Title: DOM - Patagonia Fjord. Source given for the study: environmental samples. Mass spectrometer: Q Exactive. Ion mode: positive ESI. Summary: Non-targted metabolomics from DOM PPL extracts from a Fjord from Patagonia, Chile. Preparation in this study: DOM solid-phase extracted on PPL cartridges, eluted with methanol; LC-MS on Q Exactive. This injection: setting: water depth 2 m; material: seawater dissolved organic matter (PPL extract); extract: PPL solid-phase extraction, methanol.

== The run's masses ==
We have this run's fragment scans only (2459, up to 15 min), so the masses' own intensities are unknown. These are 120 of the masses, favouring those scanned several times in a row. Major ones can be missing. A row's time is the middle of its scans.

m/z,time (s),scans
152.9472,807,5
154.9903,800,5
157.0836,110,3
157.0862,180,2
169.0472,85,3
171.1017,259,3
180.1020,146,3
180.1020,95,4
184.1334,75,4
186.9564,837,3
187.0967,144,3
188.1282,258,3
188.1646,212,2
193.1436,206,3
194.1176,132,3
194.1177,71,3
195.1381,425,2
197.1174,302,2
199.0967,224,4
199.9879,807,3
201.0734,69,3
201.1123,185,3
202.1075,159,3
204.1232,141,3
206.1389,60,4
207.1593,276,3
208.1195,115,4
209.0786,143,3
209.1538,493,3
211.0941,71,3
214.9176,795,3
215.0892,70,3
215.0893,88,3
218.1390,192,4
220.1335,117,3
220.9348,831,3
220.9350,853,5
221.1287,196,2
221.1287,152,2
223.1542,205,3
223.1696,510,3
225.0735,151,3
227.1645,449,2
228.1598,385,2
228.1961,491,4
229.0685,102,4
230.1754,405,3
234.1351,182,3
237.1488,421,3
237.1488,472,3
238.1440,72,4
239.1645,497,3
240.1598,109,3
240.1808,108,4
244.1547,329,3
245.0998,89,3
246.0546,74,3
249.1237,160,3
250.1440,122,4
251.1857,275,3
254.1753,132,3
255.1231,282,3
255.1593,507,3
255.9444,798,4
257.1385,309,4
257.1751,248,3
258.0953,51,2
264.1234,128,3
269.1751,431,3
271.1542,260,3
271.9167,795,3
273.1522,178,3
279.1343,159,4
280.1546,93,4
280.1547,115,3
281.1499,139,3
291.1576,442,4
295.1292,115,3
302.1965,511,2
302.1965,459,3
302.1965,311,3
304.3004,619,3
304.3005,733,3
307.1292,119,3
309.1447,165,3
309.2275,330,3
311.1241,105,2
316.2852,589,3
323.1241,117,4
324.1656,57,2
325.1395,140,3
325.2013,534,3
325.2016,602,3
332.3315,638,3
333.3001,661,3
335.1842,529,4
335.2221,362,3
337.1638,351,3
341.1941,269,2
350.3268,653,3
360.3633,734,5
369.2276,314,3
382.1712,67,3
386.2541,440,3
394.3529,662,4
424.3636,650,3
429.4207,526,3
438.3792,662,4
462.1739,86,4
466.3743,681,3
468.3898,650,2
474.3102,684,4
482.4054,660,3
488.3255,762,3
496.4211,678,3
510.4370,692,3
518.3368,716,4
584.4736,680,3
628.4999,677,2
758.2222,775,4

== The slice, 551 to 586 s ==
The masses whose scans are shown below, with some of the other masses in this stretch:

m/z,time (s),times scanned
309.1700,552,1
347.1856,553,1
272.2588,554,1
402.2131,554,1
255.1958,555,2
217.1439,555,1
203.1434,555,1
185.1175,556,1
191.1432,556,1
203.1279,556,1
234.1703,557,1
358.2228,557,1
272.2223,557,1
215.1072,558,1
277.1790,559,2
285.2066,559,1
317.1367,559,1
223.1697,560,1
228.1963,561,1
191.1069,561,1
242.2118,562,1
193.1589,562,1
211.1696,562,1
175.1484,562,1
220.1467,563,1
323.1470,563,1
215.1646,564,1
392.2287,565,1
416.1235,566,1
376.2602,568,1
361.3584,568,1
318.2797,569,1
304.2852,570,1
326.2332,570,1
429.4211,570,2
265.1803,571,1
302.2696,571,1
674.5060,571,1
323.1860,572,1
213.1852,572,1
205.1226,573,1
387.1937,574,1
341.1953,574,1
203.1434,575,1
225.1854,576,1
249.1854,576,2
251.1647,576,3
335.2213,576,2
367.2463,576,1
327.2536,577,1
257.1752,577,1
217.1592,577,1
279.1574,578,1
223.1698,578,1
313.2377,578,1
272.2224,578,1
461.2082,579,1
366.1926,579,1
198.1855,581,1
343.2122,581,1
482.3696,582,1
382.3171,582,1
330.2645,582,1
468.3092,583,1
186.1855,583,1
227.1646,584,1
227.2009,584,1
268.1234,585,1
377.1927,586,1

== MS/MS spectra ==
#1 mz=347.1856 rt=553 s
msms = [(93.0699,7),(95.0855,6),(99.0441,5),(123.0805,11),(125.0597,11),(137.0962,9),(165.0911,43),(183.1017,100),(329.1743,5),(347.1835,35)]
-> Composition C20H27O5+; not identified further.
Peak assignments:
  93.0699 C7H9+
  95.0855 C7H11+
  99.0441 C5H7O2+
  125.0597 C7H9O2+
  137.0962 C9H13O+
  165.0911 C10H13O2+
  183.1017 C10H15O3+
  329.1743 C20H25O4+ loss of H2O
  347.1835 precursor

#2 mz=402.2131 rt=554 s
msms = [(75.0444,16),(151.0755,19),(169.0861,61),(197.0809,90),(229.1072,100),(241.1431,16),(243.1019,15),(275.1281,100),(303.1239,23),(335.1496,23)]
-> Likely formula C19H28O8 ([M+NH4]+, ion C19H32NO8+).
Peak assignments:
  75.0444 C3H7O2+
  151.0755 C9H11O2+
  169.0861 C9H13O3+
  197.0809 C10H13O4+
  229.1072 C11H17O5+
  241.1431 C13H21O4+
  275.1281 C16H19O4+
  335.1496 C18H23O6+

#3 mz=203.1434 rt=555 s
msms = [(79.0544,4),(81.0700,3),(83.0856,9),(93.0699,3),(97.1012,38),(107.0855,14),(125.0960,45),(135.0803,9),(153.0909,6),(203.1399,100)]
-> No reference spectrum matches. Tentative formulas, best first: C14H19O+ 0.88. Under C14H19O+: assigned product ions: 125.0960 C8H13O+, 107.0855 C8H11+, 97.1012 C7H13+, 93.0699 C7H9+, 83.0856 C6H11+, 81.0700 C6H9+, 79.0544 C6H7+. Precursor loses C6H6 to 125.0960.

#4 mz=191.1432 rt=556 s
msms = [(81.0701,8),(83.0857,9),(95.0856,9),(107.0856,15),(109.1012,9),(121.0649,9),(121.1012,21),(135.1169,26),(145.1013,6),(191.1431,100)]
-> Composition C13H19O+; not identified further.
Chance of each structure:
  4-[(E)-but-2-enylidene]-3,5,5-trimethylcyclohex-2-en-1-one, CC=CC=C1C(C)=CC(=O)CC1(C)C as [M+H]+: 0.06
  4-Oxo-.beta.-isodamascol, C=C(C)C(O)C1=C(C)C(=O)CCC1(C)C as [M+H-H2O]+: 0.04
  CC12C=CC(=O)CC1C(C)(C)C(O)CC2 as [M+H-H2O]+: 0.03
  other: 0.87
Peak assignments:
  81.0701 C6H9+
  83.0857 C6H11+
  95.0856 C7H11+ loss of C6H8O
  107.0856 C8H11+ loss of C5H8O
  109.1012 C8H13+ loss of C5H6O
  121.0649 C8H9O+ loss of C5H10
  135.1169 C10H15+ loss of C3H4O
  145.1013 C11H13+ loss of C2H6O
  191.1431 precursor

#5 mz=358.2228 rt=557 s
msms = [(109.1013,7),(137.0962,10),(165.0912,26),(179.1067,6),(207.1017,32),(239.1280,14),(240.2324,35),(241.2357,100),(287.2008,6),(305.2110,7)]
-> Tentative composition C18H32NO6+. This scan alone may not settle the call. Much of the strong signal is not assigned to this ion.

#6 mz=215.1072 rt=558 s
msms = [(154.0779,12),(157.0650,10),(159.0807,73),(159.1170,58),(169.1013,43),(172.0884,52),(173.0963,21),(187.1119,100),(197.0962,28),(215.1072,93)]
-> Composition C14H15O2+; not identified further.
Peak assignments:
  154.0779 C12H10+•
  157.0650 C11H9O+ loss of C3H6O
  159.0807 C11H11O+ loss of C3H4O
  159.1170 C12H15+ loss of C2O2
  169.1013 C13H13+ loss of CH2O2
  172.0884 C12H12O+•
  173.0963 C12H13O+ loss of C2H2O
  187.1119 C13H15O+ loss of CO
  197.0962 C14H13O+ loss of H2O
  215.1072 precursor

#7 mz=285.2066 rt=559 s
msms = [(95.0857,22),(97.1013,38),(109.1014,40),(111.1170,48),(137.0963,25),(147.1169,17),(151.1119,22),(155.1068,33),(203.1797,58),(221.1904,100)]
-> Composition C16H29O4+; not identified further.
Peak assignments:
  95.0857 C7H11+
  97.1013 C7H13+
  109.1014 C8H13+
  111.1170 C8H15+
  137.0963 C9H13O+
  147.1169 C11H15+
  151.1119 C10H15O+
  155.1068 C9H15O2+
  203.1797 C15H23+
  221.1904 C15H25O+ loss of CH2O2 + H2O

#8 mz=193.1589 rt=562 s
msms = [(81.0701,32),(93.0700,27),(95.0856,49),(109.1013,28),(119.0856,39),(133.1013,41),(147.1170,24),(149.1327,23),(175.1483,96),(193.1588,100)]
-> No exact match. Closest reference: FA 14:1 ([M+H-H2O]+ 209.1900), shifted by -16.0313 (-CH4). That gives C13H21O+. Treat the relationship as a lead only.
Peak assignments:
  81.0701 C6H9+
  93.0700 C7H9+
  95.0856 C7H11+ loss of C6H10O
  109.1013 C8H13+ loss of C5H8O
  119.0856 C9H11+ loss of C4H10O
  147.1170 C11H15+ loss of C2H6O
  149.1327 C11H17+ loss of C2H4O
  175.1483 C13H19+ loss of H2O
  193.1588 precursor

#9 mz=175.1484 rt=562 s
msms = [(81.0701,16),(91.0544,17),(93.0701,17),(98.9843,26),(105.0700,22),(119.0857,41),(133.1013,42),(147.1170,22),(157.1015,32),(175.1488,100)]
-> Composition C13H19+; not identified further.
Chance of each structure for C13H20O [M+H-H2O]+:
  Ionone, CC(=O)C=CC1C(C)=CCCC1(C)C: 0.10
  2,4,7-Tridecatrienal, CCCCCC=CCC=CC=CC=O: 0.06
  CCC=CC=CC=CC=CC(O)CC (in silico): 0.04
  6-prop-1-en-2-yl-2,3,4,4a,5,6,7,8-octahydronaphthalen-2-ol, C=C(C)C1CCC2=CC(O)CCC2C1: 0.04
  C=CC=CCC(O)C=CC=CCCC (in silico): 0.03
  other: 0.73
Peak assignments:
  81.0701 C6H9+ loss of C7H10
  91.0544 C7H7+ loss of C6H12
  93.0701 C7H9+ loss of C6H10
  105.0700 C8H9+ loss of C5H10
  119.0857 C9H11+ loss of C4H8
  147.1170 C11H15+ loss of C2H4
  175.1488 precursor

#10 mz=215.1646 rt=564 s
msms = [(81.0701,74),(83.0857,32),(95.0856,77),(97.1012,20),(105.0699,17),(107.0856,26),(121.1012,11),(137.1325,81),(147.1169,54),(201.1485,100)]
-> Level 3: related to the [M+H]+ ion of 3-hydroxy-8-undecenoic acid, CCC=CCCCCC(O)CC(=O)O, with +CH2 (+14.0157 Da). Likely C12H22O3, observed as [M+H]+. The link is tentative.
Peak assignments:
  81.0701 C6H9+
  83.0857 C6H11+
  95.0856 C7H11+
  97.1012 C7H13+
  105.0699 C8H9+
  107.0856 C8H11+
  137.1325 C10H17+ loss of C2H6O3
  147.1169 C11H15+
  201.1485 C11H21O3+ loss of CH2

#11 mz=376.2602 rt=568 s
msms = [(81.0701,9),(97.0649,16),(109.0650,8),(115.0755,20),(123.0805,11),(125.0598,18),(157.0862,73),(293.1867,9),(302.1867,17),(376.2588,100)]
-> Likely formula C21H33N3O3 ([M+H]+, ion C21H34N3O3+).
Chance of each structure for C21H33N3O3 [M+H]+:
  CC(C)(C)C(=O)Nc1cc(NC(=O)C(C)(C)C)cc(NC(=O)C(C)(C)C)c1: 0.27
  other: 0.73
Peak assignments:
  81.0701 C6H9+
  97.0649 C6H9O+
  109.0650 C7H9O+
  115.0755 C6H11O2+
  125.0598 C7H9O2+
  157.0862 C8H13O3+
  293.1867 C16H25N2O3+ loss of C5H9N
  302.1867 C17H24N3O2+ loss of C4H10O
  376.2588 precursor

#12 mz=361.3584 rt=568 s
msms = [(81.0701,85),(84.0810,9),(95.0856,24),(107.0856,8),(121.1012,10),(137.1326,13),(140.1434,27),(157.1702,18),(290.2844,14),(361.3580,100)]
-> Likely formula C24H44N2 ([M+H]+, ion C24H45N2+).
Chance of each structure for C24H44N2 [M+H]+:
  CC(C)=CCCC(C)=CCCC(C)=CCN(CC=C(C)C)CCCCN (in silico): 0.21
  other: 0.79
Peak assignments:
  81.0701 C6H9+
  84.0810 C5H10N+
  95.0856 C7H11+
  107.0856 C8H11+
  137.1326 C10H17+
  140.1434 C9H18N+
  157.1702 C9H21N2+
  290.2844 C20H36N+ loss of C4H9N
  361.3580 precursor

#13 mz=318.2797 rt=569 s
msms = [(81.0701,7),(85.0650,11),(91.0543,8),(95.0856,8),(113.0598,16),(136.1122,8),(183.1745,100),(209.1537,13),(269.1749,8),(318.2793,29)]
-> Composition C21H36NO+; not identified further.
Peak assignments:
  81.0701 C6H9+
  85.0650 C5H9O+
  91.0543 C7H7+
  95.0856 C7H11+
  136.1122 C9H14N+
  183.1745 C12H23O+
  318.2793 precursor

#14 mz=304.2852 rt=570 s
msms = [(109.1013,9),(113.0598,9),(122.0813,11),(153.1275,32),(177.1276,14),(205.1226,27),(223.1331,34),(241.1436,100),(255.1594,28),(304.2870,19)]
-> Composition C17H38NO3+; not identified further. This scan alone may not settle the call. Much of the strong signal is not assigned to this ion.

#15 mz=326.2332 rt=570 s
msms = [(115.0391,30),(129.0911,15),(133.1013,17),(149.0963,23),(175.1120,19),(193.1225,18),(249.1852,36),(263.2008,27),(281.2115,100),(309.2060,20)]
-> Composition C18H32NO4+; not identified further.
Peak assignments:
  115.0391 C5H7O3+
  129.0911 C7H13O2+
  149.0963 C10H13O+
  175.1120 C12H15O+
  193.1225 C12H17O2+
  249.1852 C16H25O2+ loss of C2H7NO2
  263.2008 C17H27O2+ loss of CH5NO2
  281.2115 C17H29O3+ loss of CH3NO
  309.2060 C18H29O4+ loss of NH3

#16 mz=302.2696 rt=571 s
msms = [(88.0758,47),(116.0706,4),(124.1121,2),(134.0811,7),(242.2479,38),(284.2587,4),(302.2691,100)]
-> Composition C17H36NO3+; not identified further.
Peak assignments:
  88.0758 C4H10NO+
  116.0706 C5H10NO2+
  124.1121 C8H14N+
  134.0811 C5H12NO3+
  242.2479 C15H32NO+ loss of C2H4O2
  284.2587 C17H34NO2+ loss of H2O
  302.2691 precursor

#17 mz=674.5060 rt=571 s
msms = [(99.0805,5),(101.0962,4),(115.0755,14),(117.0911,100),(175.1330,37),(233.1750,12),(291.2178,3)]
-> [M+NH4]+ of C33H68O12, probably PPG (11), CC(O)COC(C)COC(C)COC(C)COC(C)COC(C)COC(C)COC(C)COC(C)COC(C)COC(C)CO.
Chance of each structure for C33H68O12 [M+NH4]+:
  PPG (11), CC(O)COC(C)COC(C)COC(C)COC(C)COC(C)COC(C)COC(C)COC(C)COC(C)COC(C)CO: 0.71
  other: 0.29
Peak assignments:
  99.0805 C6H11O+
  101.0962 C6H13O+
  115.0755 C6H11O2+
  117.0911 C6H13O2+
  175.1330 C9H19O3+
  233.1750 C12H25O4+

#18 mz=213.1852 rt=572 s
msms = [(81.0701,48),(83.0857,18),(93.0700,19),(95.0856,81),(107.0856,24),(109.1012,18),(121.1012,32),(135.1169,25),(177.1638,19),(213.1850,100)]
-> Likely formula C13H24O2 ([M+H]+, ion C13H25O2+).
Peak assignments:
  81.0701 C6H9+
  83.0857 C6H11+
  93.0700 C7H9+
  95.0856 C7H11+
  107.0856 C8H11+
  109.1012 C8H13+
  135.1169 C10H15+
  177.1638 C13H21+ loss of 2 H2O
  213.1850 precursor

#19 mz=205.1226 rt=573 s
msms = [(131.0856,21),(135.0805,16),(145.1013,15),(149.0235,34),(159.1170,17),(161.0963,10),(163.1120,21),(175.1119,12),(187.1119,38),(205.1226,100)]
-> Composition C13H17O2+; not identified further.
Peak assignments:
  131.0856 C10H11+ loss of C3H6O2
  145.1013 C11H13+ loss of C2H4O2
  159.1170 C12H15+ loss of CH2O2
  161.0963 C11H13O+ loss of C2H4O
  163.1120 C11H15O+ loss of C2H2O
  175.1119 C12H15O+ loss of CH2O
  187.1119 C13H15O+ loss of H2O
  205.1226 precursor

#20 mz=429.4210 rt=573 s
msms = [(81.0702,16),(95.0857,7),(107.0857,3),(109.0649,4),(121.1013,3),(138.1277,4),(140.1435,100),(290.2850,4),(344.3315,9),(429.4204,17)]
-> Tentatively CC(C)=CCNCCCCN(CC=C(C)C)CC1C(C)=CCC2C(C)(C)CCCC12C or a related isomer (C29H52N2, [M+H]+).
Chance of each structure for C29H52N2 [M+H]+:
  CC(C)=CCNCCCCN(CC=C(C)C)CC1C(C)=CCC2C(C)(C)CCCC12C: 0.43
  other: 0.57
Peak assignments:
  81.0702 C6H9+
  95.0857 C7H11+
  138.1277 C9H16N+
  140.1435 C9H18N+
  290.2850 C20H36N+
  344.3315 C24H42N+ loss of C5H11N
  429.4204 precursor

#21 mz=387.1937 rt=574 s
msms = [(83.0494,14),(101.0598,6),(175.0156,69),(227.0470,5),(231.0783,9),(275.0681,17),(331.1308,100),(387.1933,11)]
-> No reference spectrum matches. Tentative formulas, best first: C19H32O6P+ 0.66; C24H28NaO3+ 0.09. Under C19H32O6P+: assigned ions: 331.1308 C15H24O6P+, 275.0681 C11H16O6P+, 231.0783 C10H16O4P+, 227.0470 C10H12O4P+, 175.0156 C6H8O4P+, 101.0598 C5H9O2+, 83.0494 C5H7O+. Precursor loses C4H8 to 331.1308.

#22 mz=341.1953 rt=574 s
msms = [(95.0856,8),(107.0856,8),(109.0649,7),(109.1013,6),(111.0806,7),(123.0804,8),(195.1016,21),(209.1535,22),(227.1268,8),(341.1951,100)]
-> Likely formula C18H28O6 ([M+H]+, ion C18H29O6+).
Peak assignments:
  95.0856 C7H11+
  107.0856 C8H11+
  109.0649 C7H9O+
  109.1013 C8H13+
  111.0806 C7H11O+
  195.1016 C11H15O3+
  209.1535 C13H21O2+
  341.1951 precursor

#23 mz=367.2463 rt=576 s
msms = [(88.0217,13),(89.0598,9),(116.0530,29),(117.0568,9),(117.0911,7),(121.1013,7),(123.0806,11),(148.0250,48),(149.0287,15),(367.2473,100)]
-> Composition C19H36NaO5+; not identified further. This ion alone may not settle the call.

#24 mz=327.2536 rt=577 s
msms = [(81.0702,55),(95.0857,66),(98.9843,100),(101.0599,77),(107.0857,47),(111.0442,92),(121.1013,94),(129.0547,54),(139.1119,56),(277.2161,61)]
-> Likely formula C19H34O4 ([M+H]+, ion C19H35O4+).
Peak assignments:
  81.0702 C6H9+
  95.0857 C7H11+
  101.0599 C5H9O2+
  107.0857 C8H11+
  111.0442 C6H7O2+
  129.0547 C6H9O3+
  139.1119 C9H15O+
  277.2161 C18H29O2+

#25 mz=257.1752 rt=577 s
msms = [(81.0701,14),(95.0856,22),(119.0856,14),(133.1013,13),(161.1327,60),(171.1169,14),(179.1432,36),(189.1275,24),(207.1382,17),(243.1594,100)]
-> Tentatively the lipid FA 13:2;O2 methyl ester (C14H24O4, [M+H]+).
Peak assignments:
  81.0701 C6H9+
  95.0856 C7H11+
  119.0856 C9H11+
  161.1327 C12H17+
  171.1169 C13H15+
  179.1432 C12H19O+ loss of C2H6O3
  189.1275 C13H17O+
  207.1382 C13H19O2+
  243.1594 C13H23O4+ loss of CH2

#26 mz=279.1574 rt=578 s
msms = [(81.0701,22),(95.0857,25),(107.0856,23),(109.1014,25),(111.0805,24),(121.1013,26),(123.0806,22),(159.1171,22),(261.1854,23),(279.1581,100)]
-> Elutes with scan 25, and together they fit one molecule, C14H24O4, as [M+H]+ there and [M+Na]+ here. That would make the ion C14H24NaO4+.
Peak assignments:
  81.0701 C6H9+
  95.0857 C7H11+
  107.0856 C8H11+
  109.1014 C8H13+
  111.0805 C7H11O+
  159.1171 C12H15+
  279.1581 precursor

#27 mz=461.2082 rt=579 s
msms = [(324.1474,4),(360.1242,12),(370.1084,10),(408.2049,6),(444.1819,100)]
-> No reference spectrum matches. Tentative formulas, best first: C19H35N4O5P2+ 0.12. Precursor loses NH3 to 444.1819.

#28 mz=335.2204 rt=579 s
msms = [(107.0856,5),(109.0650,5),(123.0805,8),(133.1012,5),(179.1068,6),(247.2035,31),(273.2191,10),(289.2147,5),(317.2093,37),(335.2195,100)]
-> Likely formula C18H32O4 ([M+Na]+, ion C18H32NaO4+).
Peak assignments:
  107.0856 C8H11+
  109.0650 C7H9O+
  179.1068 C11H15O2+
  247.2035 C15H28NaO+ loss of C3H4O3
  273.2191 C17H30NaO+ loss of CH2O3
  289.2147 C17H30NaO2+ loss of CH2O2
  317.2093 C18H30NaO3+ loss of H2O
  335.2195 precursor

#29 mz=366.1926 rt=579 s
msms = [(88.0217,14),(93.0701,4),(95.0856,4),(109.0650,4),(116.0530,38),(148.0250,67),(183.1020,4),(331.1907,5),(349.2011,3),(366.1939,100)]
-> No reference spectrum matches. No confident formula. By mass alone: 109.0650 C7H9O+, 95.0856 C7H11+, 93.0701 C7H9+.

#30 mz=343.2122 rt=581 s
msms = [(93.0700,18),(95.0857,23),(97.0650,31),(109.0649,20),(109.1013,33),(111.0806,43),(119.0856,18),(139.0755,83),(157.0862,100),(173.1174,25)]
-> Likely formula C18H30O6 ([M+H]+, ion C18H31O6+).
Peak assignments:
  93.0700 C7H9+
  95.0857 C7H11+
  97.0650 C6H9O+
  109.0649 C7H9O+
  109.1013 C8H13+
  111.0806 C7H11O+
  119.0856 C9H11+
  139.0755 C8H11O2+
  157.0862 C8H13O3+
  173.1174 C9H17O3+

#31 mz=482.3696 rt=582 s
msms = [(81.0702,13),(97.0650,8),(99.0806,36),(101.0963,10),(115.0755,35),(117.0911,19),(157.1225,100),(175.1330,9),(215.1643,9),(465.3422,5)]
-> Likely formula C24H48O8 ([M+NH4]+, ion C24H52NO8+).
Peak assignments:
  81.0702 C6H9+
  97.0650 C6H9O+
  99.0806 C6H11O+
  101.0963 C6H13O+
  115.0755 C6H11O2+
  117.0911 C6H13O2+
  157.1225 C9H17O2+
  175.1330 C9H19O3+
  215.1643 C12H23O3+
  465.3422 C24H49O8+ loss of NH3

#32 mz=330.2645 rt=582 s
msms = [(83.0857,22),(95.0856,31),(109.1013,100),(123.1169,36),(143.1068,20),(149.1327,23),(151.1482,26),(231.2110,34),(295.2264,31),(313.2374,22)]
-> Likely formula C18H32O4 ([M+NH4]+, ion C18H36NO4+).
Peak assignments:
  83.0857 C6H11+
  95.0856 C7H11+
  109.1013 C8H13+
  123.1169 C9H15+
  143.1068 C8H15O2+
  149.1327 C11H17+
  151.1482 C11H19+
  231.2110 C17H27+
  295.2264 C18H31O3+ loss of H2O + NH3
  313.2374 C18H33O4+ loss of NH3

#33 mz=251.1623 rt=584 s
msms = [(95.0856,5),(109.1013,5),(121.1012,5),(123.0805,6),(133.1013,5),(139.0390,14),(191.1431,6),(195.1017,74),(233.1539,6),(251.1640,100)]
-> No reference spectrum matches. No confident formula. By mass alone: 139.0390 C7H7O3+, 109.1013 C8H13+, 95.0856 C7H11+.

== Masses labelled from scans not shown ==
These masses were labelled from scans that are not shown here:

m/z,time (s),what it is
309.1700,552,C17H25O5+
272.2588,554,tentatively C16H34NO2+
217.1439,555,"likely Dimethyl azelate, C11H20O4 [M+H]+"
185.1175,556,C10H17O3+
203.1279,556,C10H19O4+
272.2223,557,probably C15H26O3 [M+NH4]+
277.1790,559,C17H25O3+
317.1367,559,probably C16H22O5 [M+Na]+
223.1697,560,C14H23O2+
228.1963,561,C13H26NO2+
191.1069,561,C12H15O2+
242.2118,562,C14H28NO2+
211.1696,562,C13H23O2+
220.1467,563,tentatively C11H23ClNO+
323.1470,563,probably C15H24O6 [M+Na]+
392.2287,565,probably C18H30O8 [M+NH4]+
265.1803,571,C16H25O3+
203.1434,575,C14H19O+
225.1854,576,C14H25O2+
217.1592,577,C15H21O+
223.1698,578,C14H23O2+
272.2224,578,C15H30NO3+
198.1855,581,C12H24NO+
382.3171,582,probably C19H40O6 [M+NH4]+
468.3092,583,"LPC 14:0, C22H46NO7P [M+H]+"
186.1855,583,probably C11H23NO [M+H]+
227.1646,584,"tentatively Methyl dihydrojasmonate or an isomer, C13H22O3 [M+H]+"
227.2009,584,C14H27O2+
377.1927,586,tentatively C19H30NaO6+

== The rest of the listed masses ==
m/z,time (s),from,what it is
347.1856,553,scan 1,C20H27O5+
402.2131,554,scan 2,probably C19H28O8 [M+NH4]+
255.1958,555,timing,probably [M+H]+ of the molecule that gives 272.2223 (C15H26O3)
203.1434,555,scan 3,no label
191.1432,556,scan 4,C13H19O+
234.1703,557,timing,probably [M+NH4]+ of the molecule that gives 217.1439 (likely Dimethyl azelate)
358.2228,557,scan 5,tentatively C18H32NO6+ (the spectrum may be mixed)
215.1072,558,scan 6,C14H15O2+
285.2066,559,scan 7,C16H29O4+
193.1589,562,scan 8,C13H21O+
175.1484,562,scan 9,C13H19+
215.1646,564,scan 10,probably C12H22O3 [M+H]+
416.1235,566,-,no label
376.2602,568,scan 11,probably C21H33N3O3 [M+H]+
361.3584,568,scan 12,probably C24H44N2 [M+H]+
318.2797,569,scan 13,C21H36NO+
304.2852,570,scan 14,probably C17H38NO3+ (the spectrum may be mixed)
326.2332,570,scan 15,C18H32NO4+
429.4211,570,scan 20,"tentatively CC(C)=CCNCCCCN(CC=C(C)C)CC1C(C)=CCC2C(C)(C)CCCC12C or an isomer, C29H52N2 [M+H]+"
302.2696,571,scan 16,C17H36NO3+
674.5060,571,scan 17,"likely PPG (11), C33H68O12 [M+NH4]+, usually a lab contaminant"
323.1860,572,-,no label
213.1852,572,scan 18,probably C13H24O2 [M+H]+
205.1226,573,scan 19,C13H17O2+
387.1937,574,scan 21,no label
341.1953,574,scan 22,probably C18H28O6 [M+H]+
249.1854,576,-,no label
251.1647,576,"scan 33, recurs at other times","no label (perhaps background, or a peak's tail)"
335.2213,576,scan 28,probably C18H32O4 [M+Na]+
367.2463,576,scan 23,probably C19H36NaO5+
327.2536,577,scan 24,probably C19H34O4 [M+H]+
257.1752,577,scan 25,"tentatively FA 13:2;O2 methyl ester, C14H24O4 [M+H]+"
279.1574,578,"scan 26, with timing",probably [M+Na]+ of the molecule that gives 257.1752 (tentatively FA 13:2;O2 methyl ester)
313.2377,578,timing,probably [M+H]+ of the molecule that gives 330.2645 (C18H32O4)
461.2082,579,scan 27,no label
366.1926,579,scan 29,no label
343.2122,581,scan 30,probably C18H30O6 [M+H]+
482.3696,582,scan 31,probably C24H48O8 [M+NH4]+
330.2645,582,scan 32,probably C18H32O4 [M+NH4]+
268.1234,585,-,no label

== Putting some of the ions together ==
- At 555 s, 2 masses probably come from one molecule, likely Dimethyl azelate (C11H20O4): 217.1439 [M+H]+ and 234.1703 [M+NH4]+.
- At 557 s, 2 masses probably come from one molecule, C15H26O3: 272.2223 [M+NH4]+ and 255.1958 [M+H]+.
- At 577 s, 2 masses probably come from one molecule, tentatively FA 13:2;O2 methyl ester (C14H24O4): 257.1752 [M+H]+ and 279.1574 [M+Na]+.
- At 582 s, 2 masses probably come from one molecule, C18H32O4: 330.2645 [M+NH4]+ and 313.2377 [M+H]+.